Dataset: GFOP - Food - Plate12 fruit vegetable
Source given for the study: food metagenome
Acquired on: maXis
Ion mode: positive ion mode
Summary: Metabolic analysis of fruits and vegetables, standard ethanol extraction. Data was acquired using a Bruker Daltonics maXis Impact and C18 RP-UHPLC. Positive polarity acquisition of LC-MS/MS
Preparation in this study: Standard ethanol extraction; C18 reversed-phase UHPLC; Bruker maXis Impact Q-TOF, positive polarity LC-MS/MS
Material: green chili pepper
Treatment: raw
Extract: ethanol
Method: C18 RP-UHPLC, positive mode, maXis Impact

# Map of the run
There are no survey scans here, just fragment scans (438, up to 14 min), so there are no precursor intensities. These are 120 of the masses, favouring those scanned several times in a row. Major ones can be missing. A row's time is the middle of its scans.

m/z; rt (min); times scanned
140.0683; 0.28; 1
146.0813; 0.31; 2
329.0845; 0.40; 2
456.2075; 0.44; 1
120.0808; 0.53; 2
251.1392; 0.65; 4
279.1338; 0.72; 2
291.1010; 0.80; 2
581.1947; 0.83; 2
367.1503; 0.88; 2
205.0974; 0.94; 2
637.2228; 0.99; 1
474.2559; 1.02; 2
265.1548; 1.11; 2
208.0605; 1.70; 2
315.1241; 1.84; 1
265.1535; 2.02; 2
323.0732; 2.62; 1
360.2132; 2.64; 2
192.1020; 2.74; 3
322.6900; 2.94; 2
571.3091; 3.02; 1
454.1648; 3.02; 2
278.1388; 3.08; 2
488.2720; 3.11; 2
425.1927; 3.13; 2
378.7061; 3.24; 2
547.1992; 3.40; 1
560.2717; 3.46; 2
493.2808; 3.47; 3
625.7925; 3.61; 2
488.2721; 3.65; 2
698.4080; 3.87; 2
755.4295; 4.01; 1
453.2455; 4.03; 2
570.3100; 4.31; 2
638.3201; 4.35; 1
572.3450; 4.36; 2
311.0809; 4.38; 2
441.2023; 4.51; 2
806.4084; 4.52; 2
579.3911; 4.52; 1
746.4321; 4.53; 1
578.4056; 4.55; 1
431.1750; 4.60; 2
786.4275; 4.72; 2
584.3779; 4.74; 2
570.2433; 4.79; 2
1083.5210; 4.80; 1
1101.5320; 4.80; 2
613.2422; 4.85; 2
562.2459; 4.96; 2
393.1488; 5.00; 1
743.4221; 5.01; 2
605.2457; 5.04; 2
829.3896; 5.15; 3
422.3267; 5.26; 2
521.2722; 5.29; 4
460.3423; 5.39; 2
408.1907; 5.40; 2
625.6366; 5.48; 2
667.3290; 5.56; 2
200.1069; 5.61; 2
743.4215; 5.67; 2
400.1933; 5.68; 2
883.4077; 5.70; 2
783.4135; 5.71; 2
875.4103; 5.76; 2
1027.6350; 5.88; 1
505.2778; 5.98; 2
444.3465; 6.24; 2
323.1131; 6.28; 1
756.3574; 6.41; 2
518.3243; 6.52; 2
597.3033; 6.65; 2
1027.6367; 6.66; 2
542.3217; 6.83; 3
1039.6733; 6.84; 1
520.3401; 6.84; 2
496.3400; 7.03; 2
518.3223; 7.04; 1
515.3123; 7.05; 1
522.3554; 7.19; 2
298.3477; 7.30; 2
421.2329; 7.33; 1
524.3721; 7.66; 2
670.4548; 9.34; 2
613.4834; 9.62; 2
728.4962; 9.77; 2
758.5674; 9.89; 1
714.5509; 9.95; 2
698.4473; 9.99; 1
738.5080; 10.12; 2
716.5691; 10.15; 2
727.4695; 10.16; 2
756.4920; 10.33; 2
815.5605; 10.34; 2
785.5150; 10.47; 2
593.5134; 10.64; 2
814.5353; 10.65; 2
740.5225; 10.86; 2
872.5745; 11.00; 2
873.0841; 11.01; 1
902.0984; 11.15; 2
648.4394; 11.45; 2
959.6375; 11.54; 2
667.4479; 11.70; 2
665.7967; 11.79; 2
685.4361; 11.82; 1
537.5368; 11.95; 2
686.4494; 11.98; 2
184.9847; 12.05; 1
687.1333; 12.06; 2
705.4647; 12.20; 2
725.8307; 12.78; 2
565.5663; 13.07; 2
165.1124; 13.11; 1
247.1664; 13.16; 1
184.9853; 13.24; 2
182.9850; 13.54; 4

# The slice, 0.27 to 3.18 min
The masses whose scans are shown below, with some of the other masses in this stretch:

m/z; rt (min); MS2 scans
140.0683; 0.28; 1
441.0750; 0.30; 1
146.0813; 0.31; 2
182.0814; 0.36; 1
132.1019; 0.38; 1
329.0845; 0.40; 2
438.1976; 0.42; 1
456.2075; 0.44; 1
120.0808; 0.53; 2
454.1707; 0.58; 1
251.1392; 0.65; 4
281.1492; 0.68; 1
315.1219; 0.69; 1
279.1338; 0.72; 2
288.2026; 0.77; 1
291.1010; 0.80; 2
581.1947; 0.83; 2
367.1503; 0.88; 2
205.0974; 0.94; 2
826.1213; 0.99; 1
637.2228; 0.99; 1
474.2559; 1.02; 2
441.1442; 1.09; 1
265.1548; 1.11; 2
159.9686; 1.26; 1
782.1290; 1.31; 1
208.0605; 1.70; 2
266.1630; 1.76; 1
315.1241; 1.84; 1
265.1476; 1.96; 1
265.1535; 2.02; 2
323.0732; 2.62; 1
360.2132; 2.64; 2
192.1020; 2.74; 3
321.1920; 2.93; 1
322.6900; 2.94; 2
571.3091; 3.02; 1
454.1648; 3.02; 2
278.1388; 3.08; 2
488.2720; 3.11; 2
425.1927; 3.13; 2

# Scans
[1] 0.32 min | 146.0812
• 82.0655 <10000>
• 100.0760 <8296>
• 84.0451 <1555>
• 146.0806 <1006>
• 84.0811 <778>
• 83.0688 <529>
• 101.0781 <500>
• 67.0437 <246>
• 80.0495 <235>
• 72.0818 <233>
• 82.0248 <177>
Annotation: C6H12NO3+; most likely C6H11NO3 as [M+H]+. No structure assigned. (p = 0.99).
Peak formulas, by exact mass: 82.0655 = C5H8N+ (CH2O2 + H2O lost); 84.0451 = C4H6NO+ (C2H6O2 lost); 84.0811 = C5H10N+ (CH2O3 lost); 100.0760 = C5H10NO+ (CH2O2 lost); 146.0806 = precursor
Structure candidates for C6H11NO3 [M+H]+, most likely first: CN1CC(O)CC1C(=O)O 0.30; O=C(O)C1CCC(O)CN1 0.09; not listed 0.61

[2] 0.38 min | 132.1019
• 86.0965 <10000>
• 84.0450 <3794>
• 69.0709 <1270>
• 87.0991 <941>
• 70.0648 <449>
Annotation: C6H14NO2+; most likely C6H13NO2 as [M+H]+. No structure assigned. (p = 0.92).
Peak formulas, by exact mass: 70.0648 = C4H8N+ (C2H6O2 lost); 84.0450 = C4H6NO+; 86.0965 = C5H12N+ (CH2O2 lost)

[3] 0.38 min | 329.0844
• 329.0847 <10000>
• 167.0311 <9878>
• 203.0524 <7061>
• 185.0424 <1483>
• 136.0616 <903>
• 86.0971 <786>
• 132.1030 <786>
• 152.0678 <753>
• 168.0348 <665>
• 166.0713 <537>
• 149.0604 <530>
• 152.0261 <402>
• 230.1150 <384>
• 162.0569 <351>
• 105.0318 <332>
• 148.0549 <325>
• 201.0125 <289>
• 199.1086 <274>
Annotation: C12H18NaO9+; most likely C12H18O9 as [M+Na]+. No structure assigned. (p = 0.96).
Peak formulas, by exact mass: 149.0604 = C9H9O2+; 167.0311 = C6H8NaO4+; 185.0424 = C6H10NaO5+; 203.0524 = C6H12NaO6+; 329.0847 = precursor

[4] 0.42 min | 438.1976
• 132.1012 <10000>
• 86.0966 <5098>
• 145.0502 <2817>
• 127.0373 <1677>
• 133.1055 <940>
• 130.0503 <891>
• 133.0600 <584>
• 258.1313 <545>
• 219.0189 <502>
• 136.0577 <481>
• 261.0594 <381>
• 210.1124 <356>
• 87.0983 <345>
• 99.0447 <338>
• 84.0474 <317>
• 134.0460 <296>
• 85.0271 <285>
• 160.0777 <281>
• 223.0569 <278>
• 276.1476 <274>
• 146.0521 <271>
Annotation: Ion formula C18H32NO11+; adduct and structure open. (p = 0.97).
Peak formulas, by exact mass: 86.0966 = C5H12N+; 130.0503 = C5H8NO3+; 132.1012 = C6H14NO2+; 145.0502 = C6H9O4+

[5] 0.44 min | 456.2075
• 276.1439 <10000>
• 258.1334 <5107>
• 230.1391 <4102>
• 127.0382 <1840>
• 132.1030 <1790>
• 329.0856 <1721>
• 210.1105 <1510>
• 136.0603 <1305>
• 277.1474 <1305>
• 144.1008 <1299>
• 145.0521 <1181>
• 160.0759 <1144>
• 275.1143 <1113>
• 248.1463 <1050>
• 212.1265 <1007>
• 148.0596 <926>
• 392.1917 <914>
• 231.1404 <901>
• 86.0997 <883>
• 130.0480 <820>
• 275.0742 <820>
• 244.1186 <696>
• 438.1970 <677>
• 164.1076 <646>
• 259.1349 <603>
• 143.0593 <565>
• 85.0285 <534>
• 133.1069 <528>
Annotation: C18H34NO12+; most likely C18H33NO12 as [M+H]+. No structure assigned. (p = 0.96).
Peak formulas, by exact mass: 85.0285 = C4H5O2+; 127.0382 = C6H7O3+; 136.0603 = C4H10NO4+; 145.0521 = C9H7NO+•; 148.0596 = C5H10NO4+; 160.0759 = C10H10NO+; 164.1076 = C10H14NO+; 230.1391 = C11H20NO4+; 244.1186 = C11H18NO5+; 258.1334 = C12H20NO5+; 275.1143 = C15H17NO4+•; 276.1439 = C12H22NO6+; 392.1917 = C17H30NO9+ (CH2O2 + H2O lost); 438.1970 = C18H32NO11+ (H2O lost)
Structure candidates for C18H33NO12 [M+H]+, most likely first: CC(C)CC(NCC1(O)OCC(O)C(OC2OC(CO)C(O)C(O)C2O)C1O)C(=O)O 0.23; CC(C)CC(NCC1(O)OC(CO)C(OC2OC(CO)C(O)C(O)C2O)C1O)C(=O)O 0.13; not listed 0.64

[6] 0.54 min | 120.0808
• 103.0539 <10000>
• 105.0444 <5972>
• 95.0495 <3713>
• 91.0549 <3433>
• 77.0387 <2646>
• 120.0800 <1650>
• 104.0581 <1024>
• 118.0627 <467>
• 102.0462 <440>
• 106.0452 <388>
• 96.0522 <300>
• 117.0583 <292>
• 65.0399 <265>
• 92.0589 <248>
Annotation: Ion formula C8H10N+; adduct and structure open. (p = 1.00).
Peak formulas, by exact mass: 77.0387 = C6H5+ (C2H5N lost); 91.0549 = C7H7+ (CH3N lost); 103.0539 = C8H7+ (NH3 lost); 120.0800 = precursor

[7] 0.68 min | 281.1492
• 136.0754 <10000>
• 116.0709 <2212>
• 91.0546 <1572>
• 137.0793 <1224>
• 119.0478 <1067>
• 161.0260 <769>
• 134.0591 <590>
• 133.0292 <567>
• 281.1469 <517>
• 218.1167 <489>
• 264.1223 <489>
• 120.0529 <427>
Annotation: Tyrosyl-Valine, CC(C)C(NC(=O)C(N)Cc1ccc(O)cc1)C(=O)O or a close isomer (C14H20N2O4, [M+H]+). (p = 0.94). Class: Carboxylic acids and derivatives.
Peak formulas, by exact mass: 91.0546 = C7H7+; 116.0709 = C5H10NO2+; 133.0292 = C8H5O2+; 134.0591 = C8H8NO+; 136.0754 = C8H10NO+; 218.1167 = C13H16NO2+ (CH5NO2 lost); 264.1223 = C14H18NO4+ (NH3 lost); 281.1469 = precursor

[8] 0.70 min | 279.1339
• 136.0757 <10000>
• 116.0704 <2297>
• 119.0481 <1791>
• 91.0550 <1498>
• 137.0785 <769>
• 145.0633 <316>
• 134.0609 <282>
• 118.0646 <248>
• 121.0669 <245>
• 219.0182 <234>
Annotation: [M+H]+ of C14H18N2O4; probably tyrosyl-proline, NC(Cc1ccc(O)cc1)C(=O)N1CCCC1C(=O)O or a near isomer. (p = 0.74). Class: Carboxylic acids and derivatives. This scan alone may not settle the call.
Peak formulas, by exact mass: 91.0550 = C7H7+; 116.0704 = C5H10NO2+; 136.0757 = C8H10NO+

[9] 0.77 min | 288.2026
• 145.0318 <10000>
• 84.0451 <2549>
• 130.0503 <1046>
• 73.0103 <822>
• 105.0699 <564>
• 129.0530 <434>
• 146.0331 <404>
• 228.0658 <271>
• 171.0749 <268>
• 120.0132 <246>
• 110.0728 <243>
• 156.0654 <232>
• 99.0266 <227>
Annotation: No formula scored well. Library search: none.

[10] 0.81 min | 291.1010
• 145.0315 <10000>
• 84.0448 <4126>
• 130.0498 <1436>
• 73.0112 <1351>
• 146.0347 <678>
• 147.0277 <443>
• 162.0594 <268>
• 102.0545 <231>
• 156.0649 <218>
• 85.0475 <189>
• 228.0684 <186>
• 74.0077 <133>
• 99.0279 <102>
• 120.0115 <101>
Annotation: [M+H]+ of Glutamyl-S-allylcysteine (C11H18N2O5S); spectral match. C(=O)(O)C(CSCC=C)NC(=O)CCC(N)C(=O)O Isomers are not excluded.
Peak formulas, by exact mass: 73.0112 = C3H5S+; 84.0448 = C4H6NO+; 120.0115 = C3H6NO2S+; 130.0498 = C5H8NO3+; 145.0315 = C6H9O2S+; 156.0649 = C7H10NO3+; 228.0684 = C10H14NO3S+ (CH5NO2 lost)

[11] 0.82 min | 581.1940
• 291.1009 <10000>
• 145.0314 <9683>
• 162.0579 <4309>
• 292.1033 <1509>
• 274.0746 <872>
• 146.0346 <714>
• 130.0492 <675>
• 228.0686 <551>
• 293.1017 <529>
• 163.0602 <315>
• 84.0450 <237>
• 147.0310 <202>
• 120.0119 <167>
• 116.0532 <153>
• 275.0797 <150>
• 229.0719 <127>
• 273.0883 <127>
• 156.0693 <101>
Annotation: Comes out with scan 10, and together they fit one molecule, C11H18N2O5S, as [M+H]+ there and [2M+H]+ here. The ion is then C22H37N4O10S2+.
Peak formulas, by exact mass: 130.0492 = C5H8NO3+; 145.0314 = C6H9O2S+; 162.0579 = C6H12NO2S+; 228.0686 = C10H14NO3S+; 274.0746 = C11H16NO5S+

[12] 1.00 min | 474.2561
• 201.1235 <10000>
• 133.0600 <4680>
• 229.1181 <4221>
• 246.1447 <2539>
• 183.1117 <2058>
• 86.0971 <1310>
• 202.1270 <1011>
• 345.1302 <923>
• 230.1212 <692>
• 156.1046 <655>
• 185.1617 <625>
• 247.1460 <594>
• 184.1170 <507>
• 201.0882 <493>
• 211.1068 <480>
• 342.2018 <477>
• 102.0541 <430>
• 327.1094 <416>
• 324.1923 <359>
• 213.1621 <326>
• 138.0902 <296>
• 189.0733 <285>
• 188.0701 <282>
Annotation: C20H36N5O8+; most likely C20H35N5O8 as [M+H]+. No structure assigned. (p = 0.99).
Peak formulas, by exact mass: 86.0971 = C5H12N+; 102.0541 = C4H8NO2+; 133.0600 = C4H9N2O3+; 183.1117 = C7H13N5O+•; 201.1235 = C9H17N2O3+; 211.1068 = C10H15N2O3+; 229.1181 = C10H17N2O4+; 246.1447 = C10H20N3O4+; 342.2018 = C16H28N3O5+; 345.1302 = C14H21N2O8+
Structure candidates for C20H35N5O8 [M+H]+, most likely first: CC(C)CC(NC(=O)C(NC(=O)C(N)CCC(=O)O)C(C)C)C(=O)NC(CC(N)=O)C(=O)O (in silico) 0.11; CCC(C)C(NC(=O)C(NC(=O)C(N)CCC(=O)O)C(C)C)C(=O)NC(CC(N)=O)C(=O)O (in silico) 0.04; not listed 0.85

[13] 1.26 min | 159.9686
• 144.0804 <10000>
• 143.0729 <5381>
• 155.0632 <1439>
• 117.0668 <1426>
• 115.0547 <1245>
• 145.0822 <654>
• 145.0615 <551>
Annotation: No formula scored well. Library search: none.

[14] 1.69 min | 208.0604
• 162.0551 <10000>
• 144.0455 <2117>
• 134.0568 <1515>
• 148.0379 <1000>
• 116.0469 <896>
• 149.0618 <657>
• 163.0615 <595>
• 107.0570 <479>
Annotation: C10H10NO4+; most likely C10H9NO4 as [M+H]+. No structure assigned. (p = 0.99). Class: Indoles and derivatives.
Peak formulas, by exact mass: 162.0551 = C9H8NO2+ (CH2O2 lost)
Structure candidates for C10H9NO4 [M+H]+, most likely first: 2-(7-hydroxy-2-oxo-1,3-dihydroindol-3-yl)acetic acid, O=C(O)CC1C(=O)Nc2c(O)cccc21 0.14; 2-(6-hydroxy-2-oxo-1,3-dihydroindol-3-yl)acetic acid, O=C(O)CC1C(=O)Nc2cc(O)ccc21 0.05; 2-(5-hydroxy-2-oxo-1,3-dihydroindol-3-yl)acetic acid, O=C(O)CC1C(=O)Nc2ccc(O)cc21 (in silico) 0.03; not listed 0.78

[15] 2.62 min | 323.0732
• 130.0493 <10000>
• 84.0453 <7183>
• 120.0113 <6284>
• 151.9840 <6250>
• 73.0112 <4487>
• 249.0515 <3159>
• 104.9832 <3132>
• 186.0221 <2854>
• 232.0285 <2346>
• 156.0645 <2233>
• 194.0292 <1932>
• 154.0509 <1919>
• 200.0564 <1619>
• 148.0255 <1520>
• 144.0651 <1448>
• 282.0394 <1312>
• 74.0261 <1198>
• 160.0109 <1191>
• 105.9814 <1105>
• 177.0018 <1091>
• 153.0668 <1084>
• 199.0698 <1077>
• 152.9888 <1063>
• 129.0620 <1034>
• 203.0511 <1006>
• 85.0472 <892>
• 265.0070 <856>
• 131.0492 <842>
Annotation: [M+H]+ of C11H18N2O5S2; best candidate, uncertain: gamma-glutamyl-S-allylmercaptocysteine, C=CCSSCC(NC(=O)CCC(N)C(=O)O)C(=O)O. (p = 0.68). Class: Carboxylic acids and derivatives.
Peak formulas, by exact mass: 73.0112 = C3H5S+; 84.0453 = C4H6NO+; 104.9832 = C3H5S2+; 120.0113 = C3H6NO2S+; 130.0493 = C5H8NO3+; 131.0492 = C9H7O+; 144.0651 = C6H10NO3+; 148.0255 = C5H10NS2+; 151.9840 = C3H6NO2S2+; 160.0109 = C4H4N2O5+•; 186.0221 = C7H8NO3S+; 200.0564 = C9H14NS2+
Structure candidates for C11H18N2O5S2 [M+H]+, most likely first: gamma-glutamyl-S-allylmercaptocysteine, C=CCSSCC(NC(=O)CCC(N)C(=O)O)C(=O)O 0.68; not listed 0.32

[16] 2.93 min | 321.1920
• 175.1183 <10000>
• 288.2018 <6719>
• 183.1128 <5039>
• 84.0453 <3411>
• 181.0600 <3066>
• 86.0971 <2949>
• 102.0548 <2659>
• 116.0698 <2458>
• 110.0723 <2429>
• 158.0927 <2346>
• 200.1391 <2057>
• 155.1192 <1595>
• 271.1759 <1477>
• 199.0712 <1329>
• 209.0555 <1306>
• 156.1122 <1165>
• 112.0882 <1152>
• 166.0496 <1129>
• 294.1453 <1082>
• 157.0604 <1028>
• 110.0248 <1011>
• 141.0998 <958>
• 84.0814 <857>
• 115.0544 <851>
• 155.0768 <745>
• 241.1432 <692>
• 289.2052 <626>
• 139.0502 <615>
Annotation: By mass alone: 158.0927 C6H12N3O2+, 157.0604 C6H9N2O3+, 139.0502 C6H7N2O2+, 115.0544 C9H7+, 102.0548 C4H8NO2+, 84.0814 C5H10N+. No formula scored well. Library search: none.

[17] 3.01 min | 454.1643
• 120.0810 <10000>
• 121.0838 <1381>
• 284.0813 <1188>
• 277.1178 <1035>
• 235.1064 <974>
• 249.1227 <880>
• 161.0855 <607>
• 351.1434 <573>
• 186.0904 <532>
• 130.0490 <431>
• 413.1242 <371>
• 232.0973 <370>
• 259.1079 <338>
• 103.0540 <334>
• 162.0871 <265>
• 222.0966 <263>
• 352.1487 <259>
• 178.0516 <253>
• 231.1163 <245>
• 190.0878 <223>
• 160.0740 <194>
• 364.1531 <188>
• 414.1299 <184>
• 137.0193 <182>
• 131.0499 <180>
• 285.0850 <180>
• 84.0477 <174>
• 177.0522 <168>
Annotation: C20H28N3O7S+; most likely C20H27N3O7S as [M+H]+. No structure assigned. (p = 0.81). Class: Carboxylic acids and derivatives.
Peak formulas, by exact mass: 120.0810 = C8H10N+; 130.0490 = C5H8NO3+; 186.0904 = C12H12NO+; 249.1227 = C13H17N2O3+; 277.1178 = C14H17N2O4+; 351.1434 = C18H23O7+
Structure candidates for C20H27N3O7S [M+H]+, most likely first: C=CC[S+]([O-])CC(NC(=O)C(Cc1ccccc1)NC(=O)CCC(N)C(=O)O)C(=O)O (in silico) 0.16; not listed 0.84

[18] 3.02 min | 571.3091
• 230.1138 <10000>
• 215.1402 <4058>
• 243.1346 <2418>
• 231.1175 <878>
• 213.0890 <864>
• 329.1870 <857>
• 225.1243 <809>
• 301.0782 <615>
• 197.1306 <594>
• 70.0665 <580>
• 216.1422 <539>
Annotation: C25H43N6O9+; most likely C25H42N6O9 as [M+H]+. No structure assigned. (p = 0.99). Class: Polypeptides.
Peak formulas, by exact mass: 213.0890 = C10H9N6+; 230.1138 = C9H16N3O4+; 301.0782 = C10H13N4O7+; 329.1870 = C19H25N2O3+
Structure candidates for C25H42N6O9 [M+H]+, most likely first: CCC(C)C(NC(=O)C(N)CCC(=O)O)C(=O)NC(C(=O)N1CCCC1C(=O)NC(CC(N)=O)C(=O)O)C(C)C 0.49; not listed 0.51

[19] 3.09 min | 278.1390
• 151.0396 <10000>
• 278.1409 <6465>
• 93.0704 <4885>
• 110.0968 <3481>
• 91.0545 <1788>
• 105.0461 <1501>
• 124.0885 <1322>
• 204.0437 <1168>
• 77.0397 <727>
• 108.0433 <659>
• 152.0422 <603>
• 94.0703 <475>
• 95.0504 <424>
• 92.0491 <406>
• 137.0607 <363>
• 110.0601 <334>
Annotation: By mass alone: 110.0968 C7H12N+, 93.0704 C7H9+, 91.0545 C7H7+. No formula scored well. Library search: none.

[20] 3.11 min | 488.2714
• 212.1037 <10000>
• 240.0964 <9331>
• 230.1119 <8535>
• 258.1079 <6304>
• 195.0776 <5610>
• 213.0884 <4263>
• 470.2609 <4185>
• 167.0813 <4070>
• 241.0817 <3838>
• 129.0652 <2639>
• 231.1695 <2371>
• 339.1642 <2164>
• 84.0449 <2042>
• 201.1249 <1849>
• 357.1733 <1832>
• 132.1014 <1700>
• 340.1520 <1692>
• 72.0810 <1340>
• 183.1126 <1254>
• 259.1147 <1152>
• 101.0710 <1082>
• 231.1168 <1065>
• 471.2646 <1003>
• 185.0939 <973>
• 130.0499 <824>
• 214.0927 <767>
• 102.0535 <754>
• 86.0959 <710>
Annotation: C21H38N5O8+; most likely C21H37N5O8 as [M+H]+. No structure assigned. (p = 0.98).
Peak formulas, by exact mass: 72.0810 = C4H10N+; 84.0449 = C4H6NO+; 86.0959 = C5H12N+; 101.0710 = C4H9N2O+; 129.0652 = C5H9N2O2+; 130.0499 = C5H8NO3+; 132.1014 = C6H14NO2+; 167.0813 = C8H11N2O2+; 183.1126 = C9H15N2O2+; 212.1037 = C9H14N3O3+; 231.1695 = C11H23N2O3+; 241.0817 = C10H13N2O5+; 258.1079 = C10H16N3O5+; 470.2609 = C21H36N5O7+ (H2O lost)
Structure candidates for C21H37N5O8 [M+H]+, most likely first: CC(C)CC(NC(=O)C(NC(=O)C(CCC(=O)O)NC(=O)C(N)CCC(N)=O)C(C)C)C(=O)O (in silico) 0.08; CCC(C)C(NC(=O)C(NC(=O)C(CCC(=O)O)NC(=O)C(N)CCC(N)=O)C(C)C)C(=O)O (in silico) 0.05; not listed 0.87

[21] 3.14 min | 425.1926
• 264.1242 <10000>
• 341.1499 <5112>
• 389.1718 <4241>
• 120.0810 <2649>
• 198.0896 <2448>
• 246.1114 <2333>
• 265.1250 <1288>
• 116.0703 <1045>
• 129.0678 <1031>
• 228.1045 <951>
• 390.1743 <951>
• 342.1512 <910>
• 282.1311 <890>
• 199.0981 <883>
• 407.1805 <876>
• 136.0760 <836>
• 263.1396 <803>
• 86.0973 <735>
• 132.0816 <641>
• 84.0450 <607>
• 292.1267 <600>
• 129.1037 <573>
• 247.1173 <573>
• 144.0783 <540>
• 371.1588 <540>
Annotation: C20H29N2O8+; most likely C20H28N2O8 as [M+H]+. No structure assigned.

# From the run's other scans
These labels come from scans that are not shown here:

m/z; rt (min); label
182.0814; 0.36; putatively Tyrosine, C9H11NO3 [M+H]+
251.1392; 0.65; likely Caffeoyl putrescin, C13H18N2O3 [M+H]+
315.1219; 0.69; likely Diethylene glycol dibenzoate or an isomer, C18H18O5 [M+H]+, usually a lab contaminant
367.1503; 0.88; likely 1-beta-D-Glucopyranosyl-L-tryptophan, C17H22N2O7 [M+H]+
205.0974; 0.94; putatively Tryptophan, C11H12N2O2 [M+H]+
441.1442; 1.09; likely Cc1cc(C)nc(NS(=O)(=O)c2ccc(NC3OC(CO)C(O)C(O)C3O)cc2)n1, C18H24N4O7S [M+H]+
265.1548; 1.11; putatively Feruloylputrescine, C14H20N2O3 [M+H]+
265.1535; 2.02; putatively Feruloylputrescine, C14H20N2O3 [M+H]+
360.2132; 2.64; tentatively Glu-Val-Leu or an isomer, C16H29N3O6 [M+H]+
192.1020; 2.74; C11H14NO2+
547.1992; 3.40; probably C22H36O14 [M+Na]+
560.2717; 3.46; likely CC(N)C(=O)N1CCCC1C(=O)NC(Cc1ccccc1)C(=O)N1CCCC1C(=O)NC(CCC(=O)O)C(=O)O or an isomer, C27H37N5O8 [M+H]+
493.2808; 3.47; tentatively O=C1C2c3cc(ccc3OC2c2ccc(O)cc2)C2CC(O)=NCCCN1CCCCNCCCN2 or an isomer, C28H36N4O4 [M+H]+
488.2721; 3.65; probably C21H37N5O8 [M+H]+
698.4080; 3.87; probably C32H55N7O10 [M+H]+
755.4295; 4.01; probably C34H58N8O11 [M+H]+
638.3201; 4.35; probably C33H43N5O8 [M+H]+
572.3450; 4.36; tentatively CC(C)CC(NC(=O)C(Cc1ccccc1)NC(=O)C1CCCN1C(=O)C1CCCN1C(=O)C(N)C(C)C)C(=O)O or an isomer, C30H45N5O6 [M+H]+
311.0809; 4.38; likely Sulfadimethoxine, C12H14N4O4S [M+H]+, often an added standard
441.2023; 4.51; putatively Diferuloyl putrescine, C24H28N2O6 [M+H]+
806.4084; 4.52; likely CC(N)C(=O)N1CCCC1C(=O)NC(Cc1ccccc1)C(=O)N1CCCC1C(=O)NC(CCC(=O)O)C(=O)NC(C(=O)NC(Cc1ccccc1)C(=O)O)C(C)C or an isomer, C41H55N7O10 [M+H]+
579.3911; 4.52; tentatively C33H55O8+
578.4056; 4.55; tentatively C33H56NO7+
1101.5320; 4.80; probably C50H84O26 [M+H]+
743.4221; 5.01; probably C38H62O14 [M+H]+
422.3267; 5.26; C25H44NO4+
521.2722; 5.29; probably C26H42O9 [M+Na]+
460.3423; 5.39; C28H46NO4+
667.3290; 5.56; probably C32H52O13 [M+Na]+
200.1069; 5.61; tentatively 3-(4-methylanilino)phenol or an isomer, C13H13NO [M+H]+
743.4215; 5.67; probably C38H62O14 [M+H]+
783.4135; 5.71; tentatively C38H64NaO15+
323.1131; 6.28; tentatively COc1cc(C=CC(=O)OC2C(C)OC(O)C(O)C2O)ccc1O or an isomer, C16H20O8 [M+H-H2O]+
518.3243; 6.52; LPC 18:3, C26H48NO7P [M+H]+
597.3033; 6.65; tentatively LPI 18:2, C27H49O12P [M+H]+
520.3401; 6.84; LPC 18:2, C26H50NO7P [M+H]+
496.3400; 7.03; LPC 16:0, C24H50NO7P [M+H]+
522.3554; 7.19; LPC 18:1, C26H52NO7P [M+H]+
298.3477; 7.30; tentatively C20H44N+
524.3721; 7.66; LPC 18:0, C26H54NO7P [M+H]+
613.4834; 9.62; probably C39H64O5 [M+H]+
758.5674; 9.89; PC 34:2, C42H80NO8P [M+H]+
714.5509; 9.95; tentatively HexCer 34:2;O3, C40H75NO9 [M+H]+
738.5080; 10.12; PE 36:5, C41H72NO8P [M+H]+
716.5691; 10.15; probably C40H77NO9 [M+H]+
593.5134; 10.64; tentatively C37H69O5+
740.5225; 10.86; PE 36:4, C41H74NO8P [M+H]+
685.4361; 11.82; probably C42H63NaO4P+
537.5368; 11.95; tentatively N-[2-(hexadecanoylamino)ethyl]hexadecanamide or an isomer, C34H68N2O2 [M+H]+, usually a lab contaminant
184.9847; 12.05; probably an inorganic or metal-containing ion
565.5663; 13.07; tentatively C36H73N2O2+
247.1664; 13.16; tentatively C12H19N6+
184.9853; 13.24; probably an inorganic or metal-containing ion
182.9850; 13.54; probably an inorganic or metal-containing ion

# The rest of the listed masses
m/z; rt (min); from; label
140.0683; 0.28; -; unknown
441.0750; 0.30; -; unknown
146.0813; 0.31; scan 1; probably C6H11NO3 [M+H]+
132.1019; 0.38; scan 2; probably C6H13NO2 [M+H]+
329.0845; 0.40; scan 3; probably C12H18O9 [M+Na]+
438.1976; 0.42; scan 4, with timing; probably [M+H-H2O]+ of the molecule that gives 456.2075 (C18H33NO12)
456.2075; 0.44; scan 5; probably C18H33NO12 [M+H]+
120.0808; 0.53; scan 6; C8H10N+
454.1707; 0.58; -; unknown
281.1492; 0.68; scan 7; Tyrosyl-Valine or an isomer, C14H20N2O4 [M+H]+
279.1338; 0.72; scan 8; likely tyrosyl-proline or an isomer, C14H18N2O4 [M+H]+
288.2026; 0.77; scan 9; unknown
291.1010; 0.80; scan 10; putatively Glutamyl-S-allylcysteine, C11H18N2O5S [M+H]+
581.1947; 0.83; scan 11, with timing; probably [2M+H]+ of the molecule that gives 291.1010 (putatively Glutamyl-S-allylcysteine)
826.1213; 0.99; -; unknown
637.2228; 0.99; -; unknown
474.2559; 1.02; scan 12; probably C20H35N5O8 [M+H]+
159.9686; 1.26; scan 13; unknown
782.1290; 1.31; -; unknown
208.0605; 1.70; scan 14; probably C10H9NO4 [M+H]+
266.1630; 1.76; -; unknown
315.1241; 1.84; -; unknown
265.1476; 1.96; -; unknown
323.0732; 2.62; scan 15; tentatively gamma-glutamyl-S-allylmercaptocysteine, C11H18N2O5S2 [M+H]+
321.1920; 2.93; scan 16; unknown
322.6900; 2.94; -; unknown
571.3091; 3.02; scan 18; probably C25H42N6O9 [M+H]+
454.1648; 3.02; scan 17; probably C20H27N3O7S [M+H]+
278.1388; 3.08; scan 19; unknown
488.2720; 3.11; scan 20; probably C21H37N5O8 [M+H]+
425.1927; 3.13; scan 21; probably C20H28N2O8 [M+H]+
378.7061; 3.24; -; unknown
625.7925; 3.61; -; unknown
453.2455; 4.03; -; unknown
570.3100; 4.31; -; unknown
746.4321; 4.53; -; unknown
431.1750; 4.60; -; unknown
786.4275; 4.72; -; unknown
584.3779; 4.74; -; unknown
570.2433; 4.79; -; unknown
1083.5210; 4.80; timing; probably [M+H-H2O]+ of the molecule that gives 1101.5320 (C50H84O26)
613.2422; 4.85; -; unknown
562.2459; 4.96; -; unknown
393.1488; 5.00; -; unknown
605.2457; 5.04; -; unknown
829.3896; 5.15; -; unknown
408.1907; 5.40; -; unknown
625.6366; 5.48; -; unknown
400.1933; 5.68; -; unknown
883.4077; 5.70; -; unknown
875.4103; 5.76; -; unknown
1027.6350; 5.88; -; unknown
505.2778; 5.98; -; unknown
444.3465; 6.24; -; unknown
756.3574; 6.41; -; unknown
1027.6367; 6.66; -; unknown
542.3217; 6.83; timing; probably [M+Na]+ of the molecule that gives 520.3401 (LPC 18:2)
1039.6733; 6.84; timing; probably [2M+H]+ of the molecule that gives 520.3401 (LPC 18:2)
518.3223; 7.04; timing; probably [M+Na]+ of the molecule that gives 496.3400 (LPC 16:0)
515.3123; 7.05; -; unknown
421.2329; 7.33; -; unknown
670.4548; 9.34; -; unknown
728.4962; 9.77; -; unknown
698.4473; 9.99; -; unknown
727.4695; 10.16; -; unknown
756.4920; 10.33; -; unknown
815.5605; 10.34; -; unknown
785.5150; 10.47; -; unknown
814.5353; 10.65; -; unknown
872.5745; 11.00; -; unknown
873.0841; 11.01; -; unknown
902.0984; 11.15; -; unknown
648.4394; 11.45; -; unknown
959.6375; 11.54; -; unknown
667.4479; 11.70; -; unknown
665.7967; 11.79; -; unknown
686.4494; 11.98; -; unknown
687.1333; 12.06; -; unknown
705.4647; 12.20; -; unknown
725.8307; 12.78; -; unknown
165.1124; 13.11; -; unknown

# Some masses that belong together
- At 0.44 min, 2 masses probably come from one molecule, C18H33NO12: 456.2075 [M+H]+ and 438.1976 [M+H-H2O]+.
- At 0.80 min, 2 masses probably come from one molecule, putatively Glutamyl-S-allylcysteine (C11H18N2O5S): 291.1010 [M+H]+ and 581.1947 [2M+H]+.
- At 4.80 min, 2 masses probably come from one molecule, C50H84O26: 1101.5320 [M+H]+ and 1083.5210 [M+H-H2O]+.
- At 6.84 min, 3 masses probably come from one molecule, LPC 18:2 (C26H50NO7P): 520.3401 [M+H]+, 542.3217 [M+Na]+ and 1039.6733 [2M+H]+.
- At 7.03 min, 2 masses probably come from one molecule, LPC 16:0 (C24H50NO7P): 496.3400 [M+H]+ and 518.3223 [M+Na]+.